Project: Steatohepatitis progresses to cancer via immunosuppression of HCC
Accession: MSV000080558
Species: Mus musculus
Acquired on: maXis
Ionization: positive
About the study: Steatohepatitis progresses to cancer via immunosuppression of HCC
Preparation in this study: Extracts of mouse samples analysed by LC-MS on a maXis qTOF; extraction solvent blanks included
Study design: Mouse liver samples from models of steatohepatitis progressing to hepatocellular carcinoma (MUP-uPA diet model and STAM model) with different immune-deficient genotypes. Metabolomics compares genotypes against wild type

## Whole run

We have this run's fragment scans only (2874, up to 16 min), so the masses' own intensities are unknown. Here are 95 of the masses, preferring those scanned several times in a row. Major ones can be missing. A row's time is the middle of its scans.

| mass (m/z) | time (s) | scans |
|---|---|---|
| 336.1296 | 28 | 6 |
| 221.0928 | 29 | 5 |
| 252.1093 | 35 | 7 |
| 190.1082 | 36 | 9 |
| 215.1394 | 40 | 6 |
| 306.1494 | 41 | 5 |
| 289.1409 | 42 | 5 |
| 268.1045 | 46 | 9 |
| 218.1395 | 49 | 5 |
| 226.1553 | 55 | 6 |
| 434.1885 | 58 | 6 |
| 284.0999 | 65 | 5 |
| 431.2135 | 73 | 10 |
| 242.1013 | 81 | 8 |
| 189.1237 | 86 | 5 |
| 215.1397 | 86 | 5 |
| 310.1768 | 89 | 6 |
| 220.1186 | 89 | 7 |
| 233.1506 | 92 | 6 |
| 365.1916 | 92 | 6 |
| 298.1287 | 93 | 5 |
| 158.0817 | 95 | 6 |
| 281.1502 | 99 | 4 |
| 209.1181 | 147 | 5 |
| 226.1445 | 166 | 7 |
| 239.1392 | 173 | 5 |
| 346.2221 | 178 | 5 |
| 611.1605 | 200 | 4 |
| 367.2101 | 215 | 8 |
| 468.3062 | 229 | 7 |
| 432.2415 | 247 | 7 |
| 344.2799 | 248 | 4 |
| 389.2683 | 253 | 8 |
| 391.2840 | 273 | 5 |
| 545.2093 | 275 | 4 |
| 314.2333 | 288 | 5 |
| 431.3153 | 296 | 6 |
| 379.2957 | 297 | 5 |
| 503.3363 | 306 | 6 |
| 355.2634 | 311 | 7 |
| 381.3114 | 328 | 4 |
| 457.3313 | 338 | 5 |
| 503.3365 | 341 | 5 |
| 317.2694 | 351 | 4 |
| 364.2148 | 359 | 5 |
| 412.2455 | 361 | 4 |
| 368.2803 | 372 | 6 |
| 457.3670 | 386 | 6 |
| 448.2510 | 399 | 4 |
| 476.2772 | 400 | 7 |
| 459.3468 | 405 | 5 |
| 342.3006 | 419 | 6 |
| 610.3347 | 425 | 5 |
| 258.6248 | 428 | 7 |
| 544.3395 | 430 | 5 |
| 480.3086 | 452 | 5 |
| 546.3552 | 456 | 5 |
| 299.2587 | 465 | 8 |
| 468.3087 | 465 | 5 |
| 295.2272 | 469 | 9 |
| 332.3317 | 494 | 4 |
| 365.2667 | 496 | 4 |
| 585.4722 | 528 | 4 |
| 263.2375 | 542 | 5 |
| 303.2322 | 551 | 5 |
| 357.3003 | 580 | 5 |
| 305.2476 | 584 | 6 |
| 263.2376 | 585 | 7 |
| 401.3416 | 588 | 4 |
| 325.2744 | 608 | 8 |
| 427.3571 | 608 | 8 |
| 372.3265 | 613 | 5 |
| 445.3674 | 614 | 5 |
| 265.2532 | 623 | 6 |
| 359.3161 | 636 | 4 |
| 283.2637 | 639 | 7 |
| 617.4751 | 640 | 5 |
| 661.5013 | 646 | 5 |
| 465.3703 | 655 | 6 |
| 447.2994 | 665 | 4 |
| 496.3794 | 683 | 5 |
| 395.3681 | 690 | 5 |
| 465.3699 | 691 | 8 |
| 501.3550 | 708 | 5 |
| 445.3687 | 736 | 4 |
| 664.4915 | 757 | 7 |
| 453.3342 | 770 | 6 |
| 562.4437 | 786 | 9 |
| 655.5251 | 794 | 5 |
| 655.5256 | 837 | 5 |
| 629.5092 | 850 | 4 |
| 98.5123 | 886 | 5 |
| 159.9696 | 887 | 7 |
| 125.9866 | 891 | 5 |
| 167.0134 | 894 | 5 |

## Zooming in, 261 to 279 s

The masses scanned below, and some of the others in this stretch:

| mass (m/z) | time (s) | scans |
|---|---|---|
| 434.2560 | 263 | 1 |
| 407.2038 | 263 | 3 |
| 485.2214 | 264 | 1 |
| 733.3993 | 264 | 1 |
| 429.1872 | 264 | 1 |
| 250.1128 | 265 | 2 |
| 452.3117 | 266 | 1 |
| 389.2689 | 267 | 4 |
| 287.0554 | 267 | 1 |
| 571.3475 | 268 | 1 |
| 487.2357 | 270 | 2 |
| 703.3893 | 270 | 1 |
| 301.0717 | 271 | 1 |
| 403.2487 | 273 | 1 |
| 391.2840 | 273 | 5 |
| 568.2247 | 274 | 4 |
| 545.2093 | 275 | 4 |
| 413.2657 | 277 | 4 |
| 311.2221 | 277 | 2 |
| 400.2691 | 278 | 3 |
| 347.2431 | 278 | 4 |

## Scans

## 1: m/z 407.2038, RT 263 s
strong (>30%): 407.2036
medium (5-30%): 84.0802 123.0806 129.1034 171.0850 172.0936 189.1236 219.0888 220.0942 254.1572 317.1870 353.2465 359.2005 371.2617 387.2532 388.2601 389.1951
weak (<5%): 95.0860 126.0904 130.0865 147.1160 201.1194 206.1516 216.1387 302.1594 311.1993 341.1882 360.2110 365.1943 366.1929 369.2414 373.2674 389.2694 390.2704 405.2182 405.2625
C18H35N2O4S2+; most likely C18H34N2O4S2 as [M+H]+. No structure assigned. Estimated probability 0.85. Likely class: Carboxylic acids and derivatives.
Peak formulas, by exact mass: 84.0802 = C5H10N+ | 95.0860 = C7H11+ | 123.0806 = C8H11O+ | 129.1034 = C6H13N2O+ | 130.0865 = C6H12NO2+ | 171.0850 = C9H15OS+ | 189.1236 = C8H17N2O3+ | 216.1387 = C14H18NO+ | 219.0888 = C10H19OS2+ (loss of C8H16N2O3) | 254.1572 = C14H24NOS+ (loss of C4H11NO3S) | 341.1882 = C17H29N2O3S+ | 359.2005 = C17H31N2O4S+ (loss of CH4S) | 365.1943 = C16H33N2O3S2+ (loss of C2H2O) | 389.1951 = C18H33N2O3S2+ (loss of H2O) | 407.2036 = precursor
Chance of each structure for C18H34N2O4S2 [M+H]+: CSCCC(CCCCC(=O)NCCCCC(NC(C)=O)C(=O)O)SC (in silico) 12% | not listed 88%

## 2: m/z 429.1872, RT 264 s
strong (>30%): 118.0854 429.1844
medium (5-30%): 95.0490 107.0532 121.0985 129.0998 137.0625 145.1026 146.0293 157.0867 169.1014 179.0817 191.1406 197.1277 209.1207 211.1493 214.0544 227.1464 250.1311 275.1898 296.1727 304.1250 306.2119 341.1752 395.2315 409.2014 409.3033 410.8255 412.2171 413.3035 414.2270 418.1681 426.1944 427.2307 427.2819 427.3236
Elutes with scan 1, and together they fit one molecule, C18H34N2O4S2, as [M+H]+ there and [M+Na]+ here. That would make the ion C18H34N2NaO4S2+.

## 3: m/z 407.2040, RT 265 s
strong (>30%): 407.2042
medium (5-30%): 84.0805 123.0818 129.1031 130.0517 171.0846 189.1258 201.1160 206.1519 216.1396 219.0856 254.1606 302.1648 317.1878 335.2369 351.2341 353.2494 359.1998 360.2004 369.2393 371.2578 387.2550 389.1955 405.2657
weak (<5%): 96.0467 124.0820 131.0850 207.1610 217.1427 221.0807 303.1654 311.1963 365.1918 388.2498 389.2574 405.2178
Mass differences fit H2O to 389.1955, CH4S to 359.1998. Fragments with one fitting formula: 131.0850 C10H11+, 129.1031 C6H13N2O+, 84.0805 C5H10N+. No confident formula. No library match.

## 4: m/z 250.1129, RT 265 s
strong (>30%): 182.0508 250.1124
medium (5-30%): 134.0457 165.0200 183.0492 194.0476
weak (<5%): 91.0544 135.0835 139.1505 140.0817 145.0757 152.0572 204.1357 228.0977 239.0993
[M+H]+ of C11H15N5S; best candidate, uncertain: N-(3-methylbut-2-enyl)-2-methylsulfanyl-7H-purin-6-amine, CSc1nc(NCC=C(C)C)c2[nH]cnc2n1. This scan alone may not settle the call. Estimated probability 0.54.
Peak formulas, by exact mass: 134.0457 = C5H4N5+ (loss of C6H12S) | 182.0508 = C6H8N5S+ (loss of C5H8) | 250.1124 = precursor
Chance of each structure for C11H15N5S [M+H]+: N-(3-methylbut-2-enyl)-2-methylsulfanyl-7H-purin-6-amine, CSc1nc(NCC=C(C)C)c2[nH]cnc2n1 54% | not listed 46%

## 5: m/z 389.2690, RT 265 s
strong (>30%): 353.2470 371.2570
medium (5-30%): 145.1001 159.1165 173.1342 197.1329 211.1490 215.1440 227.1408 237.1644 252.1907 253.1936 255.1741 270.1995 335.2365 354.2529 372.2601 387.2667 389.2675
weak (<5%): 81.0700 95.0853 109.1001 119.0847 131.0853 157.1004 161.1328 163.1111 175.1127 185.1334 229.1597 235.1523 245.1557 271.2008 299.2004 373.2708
The ion is C24H37O4+. Estimated probability 1.00. Likely class: Steroids and steroid derivatives.
Peak formulas, by exact mass: 131.0853 = C10H11+ | 159.1165 = C12H15+ | 185.1334 = C14H17+ | 197.1329 = C15H17+ (loss of C9H20O4) | 211.1490 = C16H19+ (loss of C8H18O4) | 215.1440 = C15H19O+ (loss of C9H18O3) | 229.1597 = C16H21O+ (loss of C8H16O3) | 245.1557 = C16H21O2+ (loss of C8H16O2) | 255.1741 = C18H23O+ (loss of C6H14O3) | 335.2365 = C24H31O+ (loss of 3 H2O) | 353.2470 = C24H33O2+ (loss of 2 H2O) | 371.2570 = C24H35O3+ (loss of H2O) | 389.2675 = precursor
Chance of each structure: 3beta-Hydroxy-11-oxo-5beta-chol-8-en-24-oic Acid, CC(CCC(=O)O)C1CCC2C3=C(C(=O)CC21C)C1(C)CCC(O)CC1CC3 as [M+H]+ 4% | 3,12-Diketocholanic acid, CC(CCC(=O)O)C1CCC2C3CCC4CC(=O)CCC4(C)C3CC(=O)C12C as [M+H]+ 4% | 3beta,7alpha,12alpha-Trihydroxychol-5-en-24-oic Acid, CC(CCC(=O)O)C1CCC2C3C(O)C=C4CC(O)CCC4(C)C3CC(O)C12C as [M+H-H2O]+ 3% | not listed 89%

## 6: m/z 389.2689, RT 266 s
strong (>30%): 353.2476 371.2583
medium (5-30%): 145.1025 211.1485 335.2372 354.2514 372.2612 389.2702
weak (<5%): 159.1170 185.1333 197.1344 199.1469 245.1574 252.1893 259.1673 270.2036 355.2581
The ion is C24H37O4+. Estimated probability 1.00.
Peak formulas, by exact mass: 145.1025 = C11H13+ | 185.1333 = C14H17+ | 211.1485 = C16H19+ (loss of C8H18O4) | 335.2372 = C24H31O+ (loss of 3 H2O) | 353.2476 = C24H33O2+ (loss of 2 H2O) | 371.2583 = C24H35O3+ (loss of H2O) | 389.2702 = precursor

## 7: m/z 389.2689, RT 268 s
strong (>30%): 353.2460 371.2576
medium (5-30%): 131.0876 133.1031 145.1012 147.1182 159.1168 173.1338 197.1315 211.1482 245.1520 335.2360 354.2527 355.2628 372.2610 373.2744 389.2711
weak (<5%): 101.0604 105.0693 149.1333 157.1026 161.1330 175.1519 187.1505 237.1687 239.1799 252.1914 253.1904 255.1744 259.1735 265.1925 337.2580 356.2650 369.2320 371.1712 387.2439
The ion is C24H37O4+. Estimated probability 1.00. Likely class: Steroids and steroid derivatives.
Peak formulas, by exact mass: 145.1012 = C11H13+ | 147.1182 = C11H15+ | 159.1168 = C12H15+ | 161.1330 = C12H17+ | 173.1338 = C13H17+ | 211.1482 = C16H19+ (loss of C8H18O4) | 335.2360 = C24H31O+ (loss of 3 H2O) | 353.2460 = C24H33O2+ (loss of 2 H2O) | 371.2576 = C24H35O3+ (loss of H2O) | 389.2711 = precursor

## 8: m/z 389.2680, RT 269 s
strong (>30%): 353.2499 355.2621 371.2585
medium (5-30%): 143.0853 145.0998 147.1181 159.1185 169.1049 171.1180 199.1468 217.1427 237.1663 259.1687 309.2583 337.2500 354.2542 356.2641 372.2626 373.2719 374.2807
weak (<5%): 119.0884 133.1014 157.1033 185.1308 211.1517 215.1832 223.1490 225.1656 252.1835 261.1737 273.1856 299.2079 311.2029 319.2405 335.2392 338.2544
The ion is C24H37O4+. Estimated probability 1.00.
Peak formulas, by exact mass: 133.1014 = C10H13+ | 143.0853 = C11H11+ | 147.1181 = C11H15+ | 171.1180 = C13H15+ | 217.1427 = C11H21O4+ (loss of C13H16) | 225.1656 = C17H21+ (loss of C7H16O4) | 259.1687 = C17H23O2+ (loss of C7H14O2) | 273.1856 = C18H25O2+ (loss of C6H12O2) | 309.2583 = C23H33+ (loss of CH4O4) | 353.2499 = C24H33O2+ (loss of 2 H2O) | 371.2585 = C24H35O3+ (loss of H2O)

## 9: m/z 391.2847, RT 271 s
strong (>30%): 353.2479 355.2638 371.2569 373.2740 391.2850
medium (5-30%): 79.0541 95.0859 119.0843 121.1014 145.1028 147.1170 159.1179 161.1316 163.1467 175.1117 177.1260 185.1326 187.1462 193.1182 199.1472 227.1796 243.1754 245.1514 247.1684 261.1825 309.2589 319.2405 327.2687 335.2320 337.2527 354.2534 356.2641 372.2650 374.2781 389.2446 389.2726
The ion is C24H39O4+. Estimated probability 1.00. Likely class: Steroids and steroid derivatives.
Peak formulas, by exact mass: 79.0541 = C6H7+ | 95.0859 = C7H11+ | 121.1014 = C9H13+ | 147.1170 = C11H15+ | 159.1179 = C12H15+ | 175.1117 = C12H15O+ | 185.1326 = C14H17+ | 199.1472 = C15H19+ (loss of C9H20O4) | 227.1796 = C17H23+ (loss of C7H16O4) | 243.1754 = C17H23O+ (loss of C7H16O3) | 247.1684 = C16H23O2+ (loss of C8H16O2) | 309.2589 = C23H33+ | 327.2687 = C23H35O+ (loss of CH2O2 + H2O) | 337.2527 = C24H33O+ (loss of 3 H2O) | 355.2638 = C24H35O2+ (loss of 2 H2O) | 372.2650 = C24H36O3+• | 373.2740 = C24H37O3+ (loss of H2O) | 391.2850 = precursor

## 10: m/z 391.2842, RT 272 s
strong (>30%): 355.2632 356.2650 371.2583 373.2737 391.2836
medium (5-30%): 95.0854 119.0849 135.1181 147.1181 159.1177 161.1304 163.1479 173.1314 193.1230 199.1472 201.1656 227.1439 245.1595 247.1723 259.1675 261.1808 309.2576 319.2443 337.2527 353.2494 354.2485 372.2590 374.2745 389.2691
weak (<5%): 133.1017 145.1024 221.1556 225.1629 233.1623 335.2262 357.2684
The ion is C24H39O4+. Estimated probability 1.00.
Peak formulas, by exact mass: 95.0854 = C7H11+ | 119.0849 = C9H11+ | 133.1017 = C10H13+ | 135.1181 = C10H15+ | 145.1024 = C11H13+ | 147.1181 = C11H15+ | 159.1177 = C12H15+ | 163.1479 = C12H19+ | 193.1230 = C12H17O2+ (loss of C12H22O2) | 199.1472 = C15H19+ (loss of C9H20O4) | 309.2576 = C23H33+ | 319.2443 = C24H31+ | 337.2527 = C24H33O+ (loss of 3 H2O) | 355.2632 = C24H35O2+ (loss of 2 H2O) | 373.2737 = C24H37O3+ (loss of H2O) | 391.2836 = precursor

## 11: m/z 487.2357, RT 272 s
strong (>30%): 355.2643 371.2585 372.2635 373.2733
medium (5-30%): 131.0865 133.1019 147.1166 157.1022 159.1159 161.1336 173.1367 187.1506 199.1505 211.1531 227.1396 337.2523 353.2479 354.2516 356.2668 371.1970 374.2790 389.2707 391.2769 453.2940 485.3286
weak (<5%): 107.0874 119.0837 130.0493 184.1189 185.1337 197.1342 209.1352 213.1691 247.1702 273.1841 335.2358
Tentative composition C24H39O8S+. This scan alone may not settle the call.

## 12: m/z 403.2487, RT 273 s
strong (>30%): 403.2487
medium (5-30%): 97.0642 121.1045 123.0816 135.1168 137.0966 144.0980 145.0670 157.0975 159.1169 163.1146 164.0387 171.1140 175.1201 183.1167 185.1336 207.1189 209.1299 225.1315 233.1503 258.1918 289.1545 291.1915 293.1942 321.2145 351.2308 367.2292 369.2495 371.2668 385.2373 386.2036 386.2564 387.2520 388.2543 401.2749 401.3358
The ion is C24H35O5+.

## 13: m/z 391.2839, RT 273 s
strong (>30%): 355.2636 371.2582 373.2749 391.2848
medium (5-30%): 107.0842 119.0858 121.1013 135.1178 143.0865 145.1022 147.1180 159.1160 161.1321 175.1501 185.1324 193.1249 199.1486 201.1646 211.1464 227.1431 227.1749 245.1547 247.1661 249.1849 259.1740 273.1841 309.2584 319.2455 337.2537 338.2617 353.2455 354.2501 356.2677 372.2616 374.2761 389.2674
The ion is C24H39O4+. Estimated probability 1.00.
Peak formulas, by exact mass: 119.0858 = C9H11+ | 121.1013 = C9H13+ | 135.1178 = C10H15+ | 143.0865 = C11H11+ | 145.1022 = C11H13+ | 147.1180 = C11H15+ | 161.1321 = C12H17+ | 185.1324 = C14H17+ | 199.1486 = C15H19+ (loss of C9H20O4) | 201.1646 = C15H21+ (loss of C9H18O4) | 245.1547 = C16H21O2+ (loss of C8H18O2) | 249.1849 = C16H25O2+ (loss of C8H14O2) | 273.1841 = C18H25O2+ (loss of C6H14O2) | 309.2584 = C23H33+ | 337.2537 = C24H33O+ (loss of 3 H2O) | 355.2636 = C24H35O2+ (loss of 2 H2O) | 373.2749 = C24H37O3+ (loss of H2O) | 391.2848 = precursor

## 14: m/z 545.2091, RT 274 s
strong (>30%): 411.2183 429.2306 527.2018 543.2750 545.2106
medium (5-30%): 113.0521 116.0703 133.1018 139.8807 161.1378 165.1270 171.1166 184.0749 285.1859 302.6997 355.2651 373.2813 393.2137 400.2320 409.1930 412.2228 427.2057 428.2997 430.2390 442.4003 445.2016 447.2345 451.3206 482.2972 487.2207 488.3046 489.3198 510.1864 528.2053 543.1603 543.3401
Mass differences fit H3PO4 to 447.2345. Fragments with one fitting formula: 171.1166 C13H15+, 133.1018 C10H13+, 116.0703 C5H10NO2+. No confident formula. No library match.

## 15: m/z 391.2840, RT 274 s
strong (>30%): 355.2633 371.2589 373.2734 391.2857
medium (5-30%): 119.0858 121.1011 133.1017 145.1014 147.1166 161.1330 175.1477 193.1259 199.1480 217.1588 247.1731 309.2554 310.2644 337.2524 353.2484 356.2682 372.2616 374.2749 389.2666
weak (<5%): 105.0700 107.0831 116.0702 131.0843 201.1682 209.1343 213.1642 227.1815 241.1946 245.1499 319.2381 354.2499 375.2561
The ion is C24H39O4+. Estimated probability 1.00.
Peak formulas, by exact mass: 105.0700 = C8H9+ | 119.0858 = C9H11+ | 121.1011 = C9H13+ | 133.1017 = C10H13+ | 145.1014 = C11H13+ | 147.1166 = C11H15+ | 161.1330 = C12H17+ | 175.1477 = C13H19+ | 199.1480 = C15H19+ (loss of C9H20O4) | 209.1343 = C16H17+ | 213.1642 = C16H21+ (loss of C8H18O4) | 217.1588 = C15H21O+ (loss of C9H18O3) | 241.1946 = C18H25+ (loss of C6H14O4) | 337.2524 = C24H33O+ (loss of 3 H2O) | 355.2633 = C24H35O2+ (loss of 2 H2O) | 373.2734 = C24H37O3+ (loss of H2O) | 375.2561 = C23H35O4+ (loss of CH4) | 391.2857 = precursor

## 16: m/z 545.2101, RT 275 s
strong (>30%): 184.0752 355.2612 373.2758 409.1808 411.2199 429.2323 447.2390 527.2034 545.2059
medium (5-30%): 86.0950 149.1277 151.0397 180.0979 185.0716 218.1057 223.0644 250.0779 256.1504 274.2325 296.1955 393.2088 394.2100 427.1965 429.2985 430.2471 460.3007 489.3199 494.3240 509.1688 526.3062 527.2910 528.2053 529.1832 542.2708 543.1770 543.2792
Fragments with one fitting formula: 149.1277 C6H17N2O2+. Candidate ion formulas, none certain: C23H37N4O7S2+, score 0.08. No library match.

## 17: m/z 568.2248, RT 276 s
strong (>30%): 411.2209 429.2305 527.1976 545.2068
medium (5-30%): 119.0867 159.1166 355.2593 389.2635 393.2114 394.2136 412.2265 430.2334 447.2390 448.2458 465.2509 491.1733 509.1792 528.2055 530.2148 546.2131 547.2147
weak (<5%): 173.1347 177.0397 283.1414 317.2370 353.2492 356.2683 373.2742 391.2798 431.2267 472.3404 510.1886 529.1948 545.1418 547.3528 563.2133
Fragments with one fitting formula: 159.1166 C12H15+, 119.0867 C9H11+. No confident formula. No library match.

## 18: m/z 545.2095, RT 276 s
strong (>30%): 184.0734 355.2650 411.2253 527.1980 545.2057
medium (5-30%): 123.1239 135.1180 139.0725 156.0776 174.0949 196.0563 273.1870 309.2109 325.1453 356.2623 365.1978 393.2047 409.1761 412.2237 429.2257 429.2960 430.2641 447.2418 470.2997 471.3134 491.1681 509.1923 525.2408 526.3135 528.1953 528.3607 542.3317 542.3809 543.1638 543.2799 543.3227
Mass differences fit H2O to 527.1980. Fragments with one fitting formula: 135.1180 C10H15+. No confident formula. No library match.

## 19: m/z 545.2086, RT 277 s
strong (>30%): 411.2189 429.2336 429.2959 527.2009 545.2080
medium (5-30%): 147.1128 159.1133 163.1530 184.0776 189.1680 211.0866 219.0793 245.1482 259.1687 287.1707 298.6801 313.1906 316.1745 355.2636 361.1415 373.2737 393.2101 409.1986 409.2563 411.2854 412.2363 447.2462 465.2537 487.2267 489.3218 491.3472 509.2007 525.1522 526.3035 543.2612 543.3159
Mass differences fit H2O to 527.2009, SO3 to 465.2537. Fragments with one fitting formula: 147.1128 C6H15N2O2+. No confident formula. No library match.

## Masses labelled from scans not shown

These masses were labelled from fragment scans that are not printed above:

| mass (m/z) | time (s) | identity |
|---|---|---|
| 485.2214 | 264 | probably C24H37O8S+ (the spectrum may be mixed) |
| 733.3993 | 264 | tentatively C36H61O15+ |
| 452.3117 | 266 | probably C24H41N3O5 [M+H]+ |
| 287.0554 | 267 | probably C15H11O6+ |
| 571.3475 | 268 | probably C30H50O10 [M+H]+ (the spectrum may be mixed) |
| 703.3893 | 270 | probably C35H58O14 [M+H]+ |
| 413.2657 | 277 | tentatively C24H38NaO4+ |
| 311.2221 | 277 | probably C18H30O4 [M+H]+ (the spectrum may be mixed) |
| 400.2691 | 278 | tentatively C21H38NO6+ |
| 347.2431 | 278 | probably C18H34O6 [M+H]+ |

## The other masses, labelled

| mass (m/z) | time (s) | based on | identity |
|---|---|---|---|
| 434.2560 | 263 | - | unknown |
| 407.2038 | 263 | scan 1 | probably C18H34N2O4S2 [M+H]+ |
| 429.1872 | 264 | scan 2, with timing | probably [M+Na]+ of the molecule that gives 407.2038 (C18H34N2O4S2) |
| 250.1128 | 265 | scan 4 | tentatively N-(3-methylbut-2-enyl)-2-methylsulfanyl-7H-purin-6-amine, C11H15N5S [M+H]+ |
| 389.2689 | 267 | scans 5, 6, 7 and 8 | C24H37O4+ |
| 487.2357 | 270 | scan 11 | tentatively C24H39O8S+ |
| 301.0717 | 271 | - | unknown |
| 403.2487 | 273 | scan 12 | probably C24H35O5+ |
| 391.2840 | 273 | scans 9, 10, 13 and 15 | C24H39O4+ |
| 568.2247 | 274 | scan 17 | unknown |
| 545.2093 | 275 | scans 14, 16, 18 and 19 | unknown |

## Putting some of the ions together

- At 263 s, 2 masses probably come from one molecule, C18H34N2O4S2: 407.2038 [M+H]+ and 429.1872 [M+Na]+.